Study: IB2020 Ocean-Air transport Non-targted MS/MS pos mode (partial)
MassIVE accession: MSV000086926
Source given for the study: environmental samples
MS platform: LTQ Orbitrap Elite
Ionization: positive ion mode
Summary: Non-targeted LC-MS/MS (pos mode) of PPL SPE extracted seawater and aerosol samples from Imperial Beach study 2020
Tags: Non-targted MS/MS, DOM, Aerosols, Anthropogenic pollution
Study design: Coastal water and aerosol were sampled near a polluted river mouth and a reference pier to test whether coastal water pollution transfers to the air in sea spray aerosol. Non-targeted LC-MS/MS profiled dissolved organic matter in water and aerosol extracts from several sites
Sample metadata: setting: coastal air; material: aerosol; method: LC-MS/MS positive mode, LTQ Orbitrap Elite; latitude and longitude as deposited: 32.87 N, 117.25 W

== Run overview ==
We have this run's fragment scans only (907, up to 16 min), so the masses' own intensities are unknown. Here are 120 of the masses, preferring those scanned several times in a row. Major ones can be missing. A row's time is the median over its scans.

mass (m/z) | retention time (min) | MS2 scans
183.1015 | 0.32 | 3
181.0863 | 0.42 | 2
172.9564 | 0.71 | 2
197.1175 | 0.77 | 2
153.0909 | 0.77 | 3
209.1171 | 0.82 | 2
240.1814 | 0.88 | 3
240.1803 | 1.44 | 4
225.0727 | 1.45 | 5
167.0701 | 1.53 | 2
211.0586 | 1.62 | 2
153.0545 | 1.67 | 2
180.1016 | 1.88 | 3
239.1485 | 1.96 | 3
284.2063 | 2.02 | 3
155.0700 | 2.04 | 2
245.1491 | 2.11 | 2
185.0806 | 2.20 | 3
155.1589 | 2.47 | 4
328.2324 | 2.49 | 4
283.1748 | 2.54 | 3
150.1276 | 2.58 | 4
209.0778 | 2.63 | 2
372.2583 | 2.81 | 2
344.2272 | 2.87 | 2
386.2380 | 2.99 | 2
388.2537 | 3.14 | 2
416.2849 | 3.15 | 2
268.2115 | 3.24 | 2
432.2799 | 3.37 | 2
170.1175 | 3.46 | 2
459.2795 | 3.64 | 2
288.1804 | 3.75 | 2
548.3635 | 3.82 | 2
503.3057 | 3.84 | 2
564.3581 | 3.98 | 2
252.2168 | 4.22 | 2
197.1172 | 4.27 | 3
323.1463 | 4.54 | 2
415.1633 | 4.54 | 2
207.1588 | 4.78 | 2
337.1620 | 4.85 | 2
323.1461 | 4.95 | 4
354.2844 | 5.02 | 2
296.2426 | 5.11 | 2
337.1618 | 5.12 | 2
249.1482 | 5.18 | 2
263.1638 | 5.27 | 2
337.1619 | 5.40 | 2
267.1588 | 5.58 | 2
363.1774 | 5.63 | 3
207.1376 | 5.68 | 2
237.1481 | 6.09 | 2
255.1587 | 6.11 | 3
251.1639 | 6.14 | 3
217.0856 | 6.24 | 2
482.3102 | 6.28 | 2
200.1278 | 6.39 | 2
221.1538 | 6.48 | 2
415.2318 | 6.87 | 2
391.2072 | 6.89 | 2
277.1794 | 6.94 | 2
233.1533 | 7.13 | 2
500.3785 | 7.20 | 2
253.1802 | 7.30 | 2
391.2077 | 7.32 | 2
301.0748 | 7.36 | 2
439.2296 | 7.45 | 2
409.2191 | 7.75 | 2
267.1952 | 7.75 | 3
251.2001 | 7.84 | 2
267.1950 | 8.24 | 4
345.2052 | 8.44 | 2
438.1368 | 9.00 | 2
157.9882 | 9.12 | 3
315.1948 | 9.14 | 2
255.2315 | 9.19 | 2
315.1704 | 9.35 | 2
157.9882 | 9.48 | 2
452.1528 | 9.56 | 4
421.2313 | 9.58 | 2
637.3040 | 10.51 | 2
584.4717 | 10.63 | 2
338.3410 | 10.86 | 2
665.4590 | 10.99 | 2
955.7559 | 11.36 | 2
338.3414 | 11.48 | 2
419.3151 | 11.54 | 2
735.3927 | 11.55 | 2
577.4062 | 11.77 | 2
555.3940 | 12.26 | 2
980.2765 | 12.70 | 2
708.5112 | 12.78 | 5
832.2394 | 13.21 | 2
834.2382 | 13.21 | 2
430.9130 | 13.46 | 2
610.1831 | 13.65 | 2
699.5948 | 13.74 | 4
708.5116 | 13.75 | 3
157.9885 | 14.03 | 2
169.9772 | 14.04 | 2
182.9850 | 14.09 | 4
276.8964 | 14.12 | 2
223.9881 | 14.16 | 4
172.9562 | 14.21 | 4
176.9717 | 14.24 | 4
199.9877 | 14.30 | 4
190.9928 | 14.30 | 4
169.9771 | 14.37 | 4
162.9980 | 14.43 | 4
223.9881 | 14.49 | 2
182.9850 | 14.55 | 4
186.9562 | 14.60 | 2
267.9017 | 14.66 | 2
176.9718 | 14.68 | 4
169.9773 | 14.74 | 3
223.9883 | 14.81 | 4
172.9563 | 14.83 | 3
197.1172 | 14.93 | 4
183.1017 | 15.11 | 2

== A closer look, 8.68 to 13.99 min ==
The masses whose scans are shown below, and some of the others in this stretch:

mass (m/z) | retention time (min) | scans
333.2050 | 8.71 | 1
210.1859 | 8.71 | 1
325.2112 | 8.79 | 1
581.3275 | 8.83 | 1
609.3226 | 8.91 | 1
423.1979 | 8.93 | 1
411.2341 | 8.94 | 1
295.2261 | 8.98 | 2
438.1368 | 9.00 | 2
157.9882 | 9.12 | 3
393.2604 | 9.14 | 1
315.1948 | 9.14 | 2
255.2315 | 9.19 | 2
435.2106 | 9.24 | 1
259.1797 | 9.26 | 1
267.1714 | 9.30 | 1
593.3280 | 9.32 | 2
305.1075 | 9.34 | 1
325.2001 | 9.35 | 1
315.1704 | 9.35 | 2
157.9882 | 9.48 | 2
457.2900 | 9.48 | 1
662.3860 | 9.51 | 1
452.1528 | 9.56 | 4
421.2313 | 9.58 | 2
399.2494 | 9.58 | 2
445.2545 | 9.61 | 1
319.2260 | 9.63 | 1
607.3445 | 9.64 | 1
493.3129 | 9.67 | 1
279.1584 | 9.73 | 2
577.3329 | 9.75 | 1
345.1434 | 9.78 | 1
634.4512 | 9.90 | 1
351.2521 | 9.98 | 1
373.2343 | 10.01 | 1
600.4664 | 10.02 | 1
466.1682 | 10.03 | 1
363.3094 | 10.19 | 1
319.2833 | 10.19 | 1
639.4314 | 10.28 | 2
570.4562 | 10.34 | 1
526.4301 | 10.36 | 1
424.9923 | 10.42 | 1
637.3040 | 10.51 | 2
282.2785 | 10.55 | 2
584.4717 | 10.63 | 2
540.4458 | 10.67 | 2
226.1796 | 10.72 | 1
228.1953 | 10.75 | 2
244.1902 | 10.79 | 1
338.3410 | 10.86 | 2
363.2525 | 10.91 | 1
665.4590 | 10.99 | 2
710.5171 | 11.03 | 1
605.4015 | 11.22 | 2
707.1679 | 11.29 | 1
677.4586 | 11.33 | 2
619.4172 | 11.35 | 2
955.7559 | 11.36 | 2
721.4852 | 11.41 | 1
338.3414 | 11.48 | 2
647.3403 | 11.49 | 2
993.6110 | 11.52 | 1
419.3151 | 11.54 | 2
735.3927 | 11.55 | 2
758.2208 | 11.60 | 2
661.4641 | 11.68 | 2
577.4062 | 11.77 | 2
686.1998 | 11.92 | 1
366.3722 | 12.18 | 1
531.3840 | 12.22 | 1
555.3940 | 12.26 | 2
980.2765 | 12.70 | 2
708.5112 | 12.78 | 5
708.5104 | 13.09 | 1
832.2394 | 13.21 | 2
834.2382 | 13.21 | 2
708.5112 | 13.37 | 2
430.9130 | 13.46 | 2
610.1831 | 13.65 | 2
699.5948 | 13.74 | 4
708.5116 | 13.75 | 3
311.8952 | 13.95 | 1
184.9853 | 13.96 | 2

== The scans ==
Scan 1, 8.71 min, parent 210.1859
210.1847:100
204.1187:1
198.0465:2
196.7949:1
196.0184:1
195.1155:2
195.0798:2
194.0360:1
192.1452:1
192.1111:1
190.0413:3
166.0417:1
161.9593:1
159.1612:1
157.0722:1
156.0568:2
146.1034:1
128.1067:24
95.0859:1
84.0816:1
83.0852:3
Tentative composition C13H24NO+. The call may need more than this one scan. (p = 0.61)

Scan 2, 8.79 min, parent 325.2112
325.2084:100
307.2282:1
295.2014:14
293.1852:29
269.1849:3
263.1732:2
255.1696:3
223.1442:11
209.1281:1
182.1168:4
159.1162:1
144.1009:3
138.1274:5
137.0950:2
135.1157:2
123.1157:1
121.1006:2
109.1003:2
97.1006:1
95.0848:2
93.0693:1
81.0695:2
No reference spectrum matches. Candidate ion formulas, none certain: C17H29N2O4+, score 0.67. Assuming C17H29N2O4+: fragments: 295.2014 C16H27N2O3+, 293.1852 C16H25N2O3+, 223.1442 C12H19N2O2+, 138.1274 C9H16N+. Mass differences fit CH2O to 295.2014, CH4O to 293.1852.

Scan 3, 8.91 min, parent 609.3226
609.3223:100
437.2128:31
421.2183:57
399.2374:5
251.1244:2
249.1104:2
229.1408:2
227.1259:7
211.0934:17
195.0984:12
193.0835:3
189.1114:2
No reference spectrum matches. Formula: undetermined.

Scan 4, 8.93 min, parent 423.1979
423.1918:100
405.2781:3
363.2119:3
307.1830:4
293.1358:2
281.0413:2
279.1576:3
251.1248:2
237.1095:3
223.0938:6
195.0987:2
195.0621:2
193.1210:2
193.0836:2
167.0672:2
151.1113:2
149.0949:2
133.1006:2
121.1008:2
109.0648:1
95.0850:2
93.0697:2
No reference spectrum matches. Formula: undetermined. Fragments with one fitting formula: 151.1113 C10H15O+, 133.1006 C10H13+, 121.1008 C9H13+, 95.0850 C7H11+, 93.0697 C7H9+.

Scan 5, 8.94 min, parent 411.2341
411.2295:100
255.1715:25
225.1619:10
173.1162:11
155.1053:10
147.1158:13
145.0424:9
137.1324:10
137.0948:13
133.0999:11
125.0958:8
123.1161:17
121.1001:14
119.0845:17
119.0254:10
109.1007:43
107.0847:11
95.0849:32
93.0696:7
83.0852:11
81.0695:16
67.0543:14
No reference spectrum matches. Formula: undetermined. Fragments with one fitting formula: 123.1161 C9H15+, 119.0845 C9H11+, 109.1007 C8H13+, 95.0849 C7H11+, 81.0695 C6H9+.

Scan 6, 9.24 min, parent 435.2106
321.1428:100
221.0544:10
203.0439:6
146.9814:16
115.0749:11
Fragments: 321.1428 C12H27NaO6P+, 221.0544 C6H15NaO5P+, 203.0439 C6H13NaO4P+, 146.9814 C2H5NaO4P+, 115.0749 C6H11O2+. Likely formula C18H37O8P ([M+Na]+, ion C18H37NaO8P+). (p = 0.98). Likely class: Organic phosphoric acids and derivatives.
Possible structures for C18H37O8P [M+Na]+ (probability):
  bis(2-butoxyethyl) 2-(4-oxobutoxy)ethyl phosphate, CCCCOCCOP(=O)(OCCOCCCC)OCCOCCCC=O (0.11)
  CCCCOCCOP(=O)(OCCOCCCC)OCCOC(=O)CCC (in silico) (0.08)
  CCCCOCCOP(=O)(OCCOCCCC)OCCOC(=O)C(C)C (in silico) (0.03)
  not listed (0.78)

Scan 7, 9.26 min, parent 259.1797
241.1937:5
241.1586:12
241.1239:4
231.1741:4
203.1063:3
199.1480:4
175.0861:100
Likely formula C16H22N2O ([M+H]+, ion C16H23N2O+). (p = 0.85).
Possible structures for C16H22N2O [M+H]+ (probability):
  CCC(C)C(C)Nc1cc(OC)cc2cccnc12 (in silico) (0.16)
  N-hexan-2-yl-6-methoxyquinolin-8-amine, CCCCC(C)Nc1cc(OC)cc2cccnc12 (0.11)
  not listed (0.73)

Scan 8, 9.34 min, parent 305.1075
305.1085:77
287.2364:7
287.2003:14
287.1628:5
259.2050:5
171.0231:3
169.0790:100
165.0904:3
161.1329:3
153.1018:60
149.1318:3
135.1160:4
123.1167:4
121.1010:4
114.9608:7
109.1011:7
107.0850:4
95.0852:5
[M+H]+ of C12H21N2O3PS, probably diazinon, CCOP(=S)(OCC)Oc1cc(C)nc(C(C)C)n1. (p = 0.87). Likely class: Carboxylic acids and derivatives.
Possible structures for C12H21N2O3PS [M+H]+ (probability):
  diazinon, CCOP(=S)(OCC)Oc1cc(C)nc(C(C)C)n1 (0.87)
  not listed (0.13)

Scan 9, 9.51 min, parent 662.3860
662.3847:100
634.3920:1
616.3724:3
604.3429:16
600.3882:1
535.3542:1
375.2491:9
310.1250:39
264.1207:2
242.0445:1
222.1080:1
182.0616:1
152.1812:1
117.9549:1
Likely formula C34H57NO10 ([M+Na]+, ion C34H57NNaO10+). (p = 0.73)

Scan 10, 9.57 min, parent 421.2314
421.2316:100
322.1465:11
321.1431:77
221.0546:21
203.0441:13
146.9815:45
Assigned ions: 321.1431 C12H27NaO6P+, 221.0546 C6H15NaO5P+, 146.9815 C2H5NaO4P+. Ion formula C18H39NaO7P+; adduct and structure open. (p = 1.00) Likely class: Organic phosphoric acids and derivatives.

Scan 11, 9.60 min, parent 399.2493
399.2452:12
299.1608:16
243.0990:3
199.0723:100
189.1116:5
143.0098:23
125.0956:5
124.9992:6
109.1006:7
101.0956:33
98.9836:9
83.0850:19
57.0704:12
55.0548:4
Fragment formulas: 199.0723 C6H16O5P+, 143.0098 C2H8O5P+, 101.0956 C6H13O+. Formula C18H39O7P, ion [M+H]+. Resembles Tri(butoxyethyl)phosphate (CCCCOCCOP(=O)(OCCOCCCC)OCCOCCCC) but not peak for peak; possibly an isomer. Class: Organic phosphoric acids and derivatives.

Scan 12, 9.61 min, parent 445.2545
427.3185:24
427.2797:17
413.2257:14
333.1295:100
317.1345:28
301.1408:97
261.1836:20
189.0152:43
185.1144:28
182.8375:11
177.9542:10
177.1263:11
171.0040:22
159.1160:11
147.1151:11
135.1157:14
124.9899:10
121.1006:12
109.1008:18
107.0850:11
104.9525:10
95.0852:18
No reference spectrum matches. Formula: undetermined. Fragments with one fitting formula: 159.1160 C12H15+, 121.1006 C9H13+, 109.1008 C8H13+, 107.0850 C8H11+, 95.0852 C7H11+.

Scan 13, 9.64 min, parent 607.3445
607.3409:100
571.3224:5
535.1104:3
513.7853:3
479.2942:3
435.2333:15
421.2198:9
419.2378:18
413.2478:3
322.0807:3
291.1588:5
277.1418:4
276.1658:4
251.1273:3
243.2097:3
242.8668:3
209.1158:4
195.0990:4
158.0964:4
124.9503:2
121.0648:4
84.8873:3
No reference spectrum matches. Formula: undetermined. Mass differences fit 2 H2O to 571.3224. Fragments with one fitting formula: 158.0964 C11H12N+, 121.0648 C8H9O+.

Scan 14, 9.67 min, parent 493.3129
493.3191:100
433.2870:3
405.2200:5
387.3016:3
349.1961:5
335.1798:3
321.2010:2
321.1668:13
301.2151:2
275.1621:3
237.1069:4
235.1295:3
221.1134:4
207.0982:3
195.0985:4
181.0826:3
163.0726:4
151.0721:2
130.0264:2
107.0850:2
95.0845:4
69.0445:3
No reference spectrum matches. Formula: undetermined. Fragments with one fitting formula: 107.0850 C8H11+, 69.0445 C3H5N2+.

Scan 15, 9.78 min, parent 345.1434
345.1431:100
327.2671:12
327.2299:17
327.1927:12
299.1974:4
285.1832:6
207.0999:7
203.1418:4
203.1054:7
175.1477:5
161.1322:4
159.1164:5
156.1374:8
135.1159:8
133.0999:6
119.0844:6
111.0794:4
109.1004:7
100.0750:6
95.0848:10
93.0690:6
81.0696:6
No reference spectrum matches. Formula: undetermined. Fragments with one fitting formula: 135.1159 C10H15+, 109.1004 C8H13+, 95.0848 C7H11+, 93.0690 C7H9+, 81.0696 C6H9+.

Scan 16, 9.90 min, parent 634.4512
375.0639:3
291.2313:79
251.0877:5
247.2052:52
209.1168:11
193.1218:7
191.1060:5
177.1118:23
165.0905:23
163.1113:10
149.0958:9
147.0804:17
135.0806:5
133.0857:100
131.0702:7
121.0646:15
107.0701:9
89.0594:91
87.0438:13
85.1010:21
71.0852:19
Fragments: 291.2313 C19H31O2+, 247.2052 C17H27O+, 177.1118 C8H17O4+, 165.0905 C10H13O2+, 133.0857 C6H13O3+, 89.0594 C4H9O2+. Level 2: Nonoxynol-9 | C33H60O10 | [M+NH4]+ | CCCCCCCCCc1ccc(OCCOCCOCCOCCOCCOCCOCCOCCOCCO)cc1. Class: Phenol ethers.

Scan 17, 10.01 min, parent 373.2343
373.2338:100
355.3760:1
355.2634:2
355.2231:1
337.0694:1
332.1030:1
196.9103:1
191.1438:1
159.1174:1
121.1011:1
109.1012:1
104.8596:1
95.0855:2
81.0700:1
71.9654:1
Fragment formulas: 355.2231 C21H32NaO3+, 95.0855 C7H11+. Tentative composition C21H34NaO4+.

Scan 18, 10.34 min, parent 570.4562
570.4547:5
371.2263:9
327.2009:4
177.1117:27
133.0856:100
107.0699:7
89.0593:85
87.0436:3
Fragments: 133.0856 C6H13O3+, 89.0593 C4H9O2+. Likely formula C29H60O9 ([M+NH4]+, ion C29H64NO9+). (p = 0.95). Likely class: Organooxygen compounds.
Possible structures for C29H60O9 [M+NH4]+ (probability):
  CCCCCCCCCCCC(C)OCCOCCOCCOCCOCCOCCOCCOCCO (0.26)
  CCCCCCCCCCCCCOCCOCCOCCOCCOCCOCCOCCOCCO (0.14)
  CCCCCCCCCCC(CC)OCCOCCOCCOCCOCCOCCOCCOCCO (in silico) (0.04)
  CCCCCCC(CCCCCC)OCCOCCOCCOCCOCCOCCOCCOCCO (in silico) (0.03)
  not listed (0.53)

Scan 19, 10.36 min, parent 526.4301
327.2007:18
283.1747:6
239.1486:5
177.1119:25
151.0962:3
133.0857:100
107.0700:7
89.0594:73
Assigned ions: 327.2007 C14H31O8+, 107.0700 C4H11O3+. Likely formula C27H56O8 ([M+NH4]+, ion C27H60NO8+). (p = 0.99). Likely class: Organooxygen compounds.
Possible structures for C27H56O8 [M+NH4]+ (probability):
  CCCCCCCCCCCCCOCCOCCOCCOCCOCCOCCOCCO (0.19)
  CCCCCCCCCCCC(C)OCCOCCOCCOCCOCCOCCOCCO (in silico) (0.10)
  not listed (0.71)

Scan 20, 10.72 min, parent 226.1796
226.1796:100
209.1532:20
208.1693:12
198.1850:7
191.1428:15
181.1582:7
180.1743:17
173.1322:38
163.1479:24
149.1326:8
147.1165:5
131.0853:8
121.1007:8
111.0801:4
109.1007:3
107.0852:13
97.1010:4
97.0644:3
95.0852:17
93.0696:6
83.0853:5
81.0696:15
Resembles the [M+H-H2O]+ spectrum of Brassylic acid (O=C(O)CCCCCCCCCCCC(=O)O, m/z 227.1642); the precursor differs by +HN -O. Ion formula C13H24NO2+. Treat the relationship as a lead only.

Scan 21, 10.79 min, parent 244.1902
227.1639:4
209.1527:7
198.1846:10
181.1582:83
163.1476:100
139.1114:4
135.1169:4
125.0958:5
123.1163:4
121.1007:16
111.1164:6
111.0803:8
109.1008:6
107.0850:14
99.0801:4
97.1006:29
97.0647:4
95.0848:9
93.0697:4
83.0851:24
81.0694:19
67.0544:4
Assigned ions: 181.1582 C12H21O+, 163.1476 C12H19+, 97.1006 C7H13+. Ion formula C13H26NO3+; adduct and structure open. (p = 1.00)

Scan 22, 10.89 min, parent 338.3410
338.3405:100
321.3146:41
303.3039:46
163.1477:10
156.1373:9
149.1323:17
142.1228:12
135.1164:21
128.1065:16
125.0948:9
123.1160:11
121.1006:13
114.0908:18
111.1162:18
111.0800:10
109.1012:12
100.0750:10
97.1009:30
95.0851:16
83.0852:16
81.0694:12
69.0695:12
Fragment formulas: 321.3146 C22H41O+, 303.3039 C22H39+. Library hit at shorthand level: FA 22:1 amide | C22H43NO | [M+H]+. Belongs to fatty acid amide.

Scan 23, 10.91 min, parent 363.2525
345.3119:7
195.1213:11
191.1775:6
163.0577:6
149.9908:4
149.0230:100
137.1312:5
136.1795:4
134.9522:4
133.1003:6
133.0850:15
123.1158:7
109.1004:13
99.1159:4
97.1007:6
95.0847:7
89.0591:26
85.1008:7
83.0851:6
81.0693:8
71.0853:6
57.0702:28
Assigned product ions: 149.0230 C8H5O3+, 109.1004 C8H13+, 95.0847 C7H11+, 85.1008 C6H13+, 81.0693 C6H9+, 57.0702 C4H9+. Likely formula C22H34O4 ([M+H]+, ion C22H35O4+). (p = 1.00).
Possible structures for C22H34O4 [M+H]+ (probability):
  Diheptyl phthalate, CCCCCCCOC(=O)c1ccccc1C(=O)OCCCCCCC (0.17)
  Annoglabasin B, CC(=O)OCC1(C)CCCC2(C)C1CCC13CC(CCC12)C(C(=O)O)C3 (0.07)
  CC(=O)OC1CCC2C(CCC3C2CCC2(C)C(OC(C)=O)CCC32)C1 (0.05)
  Diisoheptyl phthalate, CC(C)CCCCOC(=O)c1ccccc1C(=O)OCCCCC(C)C (0.04)
  CC1CCC2C3CCC4CC(OC(=O)C(=O)O)CCC4(C)C3CCC12C (0.04)
  not listed (0.63)

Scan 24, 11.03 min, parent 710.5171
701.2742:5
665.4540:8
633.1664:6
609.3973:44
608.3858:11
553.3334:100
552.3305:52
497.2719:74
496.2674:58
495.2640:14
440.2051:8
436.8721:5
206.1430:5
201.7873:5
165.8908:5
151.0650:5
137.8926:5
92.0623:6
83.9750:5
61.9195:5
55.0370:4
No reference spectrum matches. Candidate ion formulas, none certain: C40H72NO9+, score 0.23.

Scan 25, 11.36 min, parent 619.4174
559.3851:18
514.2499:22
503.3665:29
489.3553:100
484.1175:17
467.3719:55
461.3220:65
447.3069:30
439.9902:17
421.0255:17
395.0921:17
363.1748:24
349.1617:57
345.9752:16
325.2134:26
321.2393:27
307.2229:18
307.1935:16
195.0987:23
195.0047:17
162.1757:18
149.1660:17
Assigned product ions: 467.3719 C28H51O5+, 461.3220 C26H46NaO5+, 447.3069 C25H44NaO5+, 349.1617 C17H26NaO6+. Tentative composition C34H60NaO8+. (p = 0.58)

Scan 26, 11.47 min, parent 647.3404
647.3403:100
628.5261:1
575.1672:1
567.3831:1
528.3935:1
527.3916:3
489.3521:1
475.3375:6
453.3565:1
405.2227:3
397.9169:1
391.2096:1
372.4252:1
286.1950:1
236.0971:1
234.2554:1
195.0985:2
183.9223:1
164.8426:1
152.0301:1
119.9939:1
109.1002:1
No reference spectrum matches. Formula: undetermined. Mass differences fit SO3 to 567.3831. Fragments with one fitting formula: 109.1002 C8H13+.

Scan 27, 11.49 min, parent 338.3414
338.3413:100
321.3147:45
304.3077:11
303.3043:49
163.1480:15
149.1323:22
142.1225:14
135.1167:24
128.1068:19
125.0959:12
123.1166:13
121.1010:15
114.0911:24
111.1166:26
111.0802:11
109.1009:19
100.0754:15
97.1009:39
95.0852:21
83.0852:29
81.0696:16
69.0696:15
Assigned ions: 321.3147 C22H41O+, 303.3043 C22H39+, 97.1009 C7H13+. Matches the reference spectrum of FA 22:1 amide: C22H43NO, ion [M+H]+. Belongs to fatty acid amide.

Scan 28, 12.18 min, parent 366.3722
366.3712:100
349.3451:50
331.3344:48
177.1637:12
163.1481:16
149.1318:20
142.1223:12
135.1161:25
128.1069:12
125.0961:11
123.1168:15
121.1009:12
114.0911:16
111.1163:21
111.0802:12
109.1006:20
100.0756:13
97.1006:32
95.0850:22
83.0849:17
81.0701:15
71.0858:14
Assigned ions: 349.3451 C24H45O+, 331.3344 C24H43+, 135.1161 C10H15+, 97.1006 C7H13+. Likely formula C24H47NO ([M+H]+, ion C24H48NO+). (p = 0.96) Likely class: Fatty Acyls.

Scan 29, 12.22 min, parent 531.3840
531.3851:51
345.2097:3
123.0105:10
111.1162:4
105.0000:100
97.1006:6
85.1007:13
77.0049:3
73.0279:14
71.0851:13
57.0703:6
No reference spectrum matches. Candidate ion formulas, none certain: C33H55O3S+, score 0.11. Fragments with one fitting formula: 97.1006 C7H13+, 85.1007 C6H13+, 73.0279 C3H5O2+, 71.0851 C5H11+, 57.0703 C4H9+.

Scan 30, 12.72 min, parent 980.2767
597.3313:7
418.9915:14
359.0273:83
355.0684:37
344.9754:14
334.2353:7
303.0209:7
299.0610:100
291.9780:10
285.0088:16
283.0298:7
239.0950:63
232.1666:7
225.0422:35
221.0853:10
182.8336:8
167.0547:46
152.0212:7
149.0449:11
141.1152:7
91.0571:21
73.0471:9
Reads as siloxane background ion. (p = 0.95)

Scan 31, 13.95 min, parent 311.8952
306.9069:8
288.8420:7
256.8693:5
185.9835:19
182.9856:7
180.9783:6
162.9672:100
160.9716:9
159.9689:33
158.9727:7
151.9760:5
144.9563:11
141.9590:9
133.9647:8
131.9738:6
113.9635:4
Reads as inorganic or metal-containing ion. (p = 0.80)

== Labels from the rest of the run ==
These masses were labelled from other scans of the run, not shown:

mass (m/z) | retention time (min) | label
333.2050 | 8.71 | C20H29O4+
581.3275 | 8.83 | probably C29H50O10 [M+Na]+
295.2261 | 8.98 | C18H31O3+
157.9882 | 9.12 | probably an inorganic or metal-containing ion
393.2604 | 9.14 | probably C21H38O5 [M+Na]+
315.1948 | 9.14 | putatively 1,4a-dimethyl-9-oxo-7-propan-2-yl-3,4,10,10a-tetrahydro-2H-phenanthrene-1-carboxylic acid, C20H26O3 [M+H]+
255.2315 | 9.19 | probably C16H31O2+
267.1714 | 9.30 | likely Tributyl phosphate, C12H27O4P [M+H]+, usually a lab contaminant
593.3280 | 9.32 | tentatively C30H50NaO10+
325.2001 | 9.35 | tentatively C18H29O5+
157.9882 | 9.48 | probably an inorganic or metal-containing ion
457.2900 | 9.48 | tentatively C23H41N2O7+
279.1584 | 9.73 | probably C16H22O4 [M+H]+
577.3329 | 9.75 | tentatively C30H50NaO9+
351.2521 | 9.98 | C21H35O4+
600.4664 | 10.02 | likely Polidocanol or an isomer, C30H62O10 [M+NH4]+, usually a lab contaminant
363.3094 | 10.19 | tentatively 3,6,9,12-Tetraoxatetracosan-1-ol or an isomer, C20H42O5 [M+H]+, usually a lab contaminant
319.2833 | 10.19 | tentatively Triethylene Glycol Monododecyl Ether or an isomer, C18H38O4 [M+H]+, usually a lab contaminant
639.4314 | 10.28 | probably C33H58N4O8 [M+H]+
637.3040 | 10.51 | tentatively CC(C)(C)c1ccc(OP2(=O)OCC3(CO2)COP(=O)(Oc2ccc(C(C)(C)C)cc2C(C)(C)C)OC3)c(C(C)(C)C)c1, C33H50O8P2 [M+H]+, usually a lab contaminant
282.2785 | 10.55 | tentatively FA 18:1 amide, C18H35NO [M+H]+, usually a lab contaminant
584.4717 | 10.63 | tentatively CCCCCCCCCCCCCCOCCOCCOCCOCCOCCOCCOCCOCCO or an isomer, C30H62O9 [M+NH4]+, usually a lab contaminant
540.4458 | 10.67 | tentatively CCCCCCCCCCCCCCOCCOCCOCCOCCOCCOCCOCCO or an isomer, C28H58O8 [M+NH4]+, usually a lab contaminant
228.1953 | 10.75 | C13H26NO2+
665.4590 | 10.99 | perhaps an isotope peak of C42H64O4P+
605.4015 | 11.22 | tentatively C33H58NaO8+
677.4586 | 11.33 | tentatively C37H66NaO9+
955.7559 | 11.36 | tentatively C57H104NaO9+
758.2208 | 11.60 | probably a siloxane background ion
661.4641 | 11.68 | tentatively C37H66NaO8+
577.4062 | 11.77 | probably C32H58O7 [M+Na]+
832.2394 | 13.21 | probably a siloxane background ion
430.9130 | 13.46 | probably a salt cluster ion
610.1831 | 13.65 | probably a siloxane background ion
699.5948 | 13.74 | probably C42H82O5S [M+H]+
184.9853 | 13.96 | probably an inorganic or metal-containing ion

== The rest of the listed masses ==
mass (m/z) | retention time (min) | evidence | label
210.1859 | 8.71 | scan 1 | tentatively C13H24NO+
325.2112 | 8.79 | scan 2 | no label
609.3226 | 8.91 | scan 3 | no label
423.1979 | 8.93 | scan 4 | no label
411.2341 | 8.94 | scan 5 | no label
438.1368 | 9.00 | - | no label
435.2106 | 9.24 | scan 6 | probably C18H37O8P [M+Na]+
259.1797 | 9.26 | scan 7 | probably C16H22N2O [M+H]+
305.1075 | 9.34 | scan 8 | likely diazinon, C12H21N2O3PS [M+H]+
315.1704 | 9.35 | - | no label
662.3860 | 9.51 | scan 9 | probably C34H57NO10 [M+Na]+
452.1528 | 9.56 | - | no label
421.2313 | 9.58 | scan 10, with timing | probably [M+Na]+ of the molecule that gives 399.2494 (tentatively Tri(butoxyethyl)phosphate or an isomer), usually a lab contaminant
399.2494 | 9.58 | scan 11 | tentatively Tri(butoxyethyl)phosphate or an isomer, C18H39O7P [M+H]+, usually a lab contaminant
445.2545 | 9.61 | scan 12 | no label
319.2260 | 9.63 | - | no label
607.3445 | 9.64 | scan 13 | no label
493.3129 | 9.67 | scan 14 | no label
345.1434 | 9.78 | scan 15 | no label
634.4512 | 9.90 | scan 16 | putatively Nonoxynol-9, C33H60O10 [M+NH4]+, usually a lab contaminant
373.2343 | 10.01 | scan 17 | tentatively C21H34NaO4+
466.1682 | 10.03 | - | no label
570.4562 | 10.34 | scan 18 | probably C29H60O9 [M+NH4]+
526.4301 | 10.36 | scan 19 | probably C27H56O8 [M+NH4]+
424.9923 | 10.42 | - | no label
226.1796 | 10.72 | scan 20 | C13H24NO2+
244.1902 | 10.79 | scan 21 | C13H26NO3+
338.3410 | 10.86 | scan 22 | putatively FA 22:1 amide, C22H43NO [M+H]+, usually a lab contaminant
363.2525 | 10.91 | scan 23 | probably C22H34O4 [M+H]+
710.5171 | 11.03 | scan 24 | no label
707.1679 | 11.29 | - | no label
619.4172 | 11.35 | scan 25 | tentatively C34H60NaO8+
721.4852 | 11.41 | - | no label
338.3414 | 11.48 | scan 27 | putatively FA 22:1 amide, C22H43NO [M+H]+, usually a lab contaminant
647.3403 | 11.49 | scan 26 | no label
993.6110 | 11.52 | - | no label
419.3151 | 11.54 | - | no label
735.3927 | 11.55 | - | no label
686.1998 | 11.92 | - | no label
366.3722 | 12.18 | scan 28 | probably C24H47NO [M+H]+
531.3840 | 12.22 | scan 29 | no label
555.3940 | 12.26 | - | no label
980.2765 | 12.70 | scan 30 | probably a siloxane background ion
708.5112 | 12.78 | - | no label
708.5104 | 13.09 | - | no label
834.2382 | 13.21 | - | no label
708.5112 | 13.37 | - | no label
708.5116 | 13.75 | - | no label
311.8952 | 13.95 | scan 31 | probably an inorganic or metal-containing ion

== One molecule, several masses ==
- At 9.58 min, 2 masses probably come from one molecule, tentatively Tri(butoxyethyl)phosphate or an isomer (C18H39O7P), usually a lab contaminant: 399.2494 [M+H]+ and 421.2313 [M+Na]+.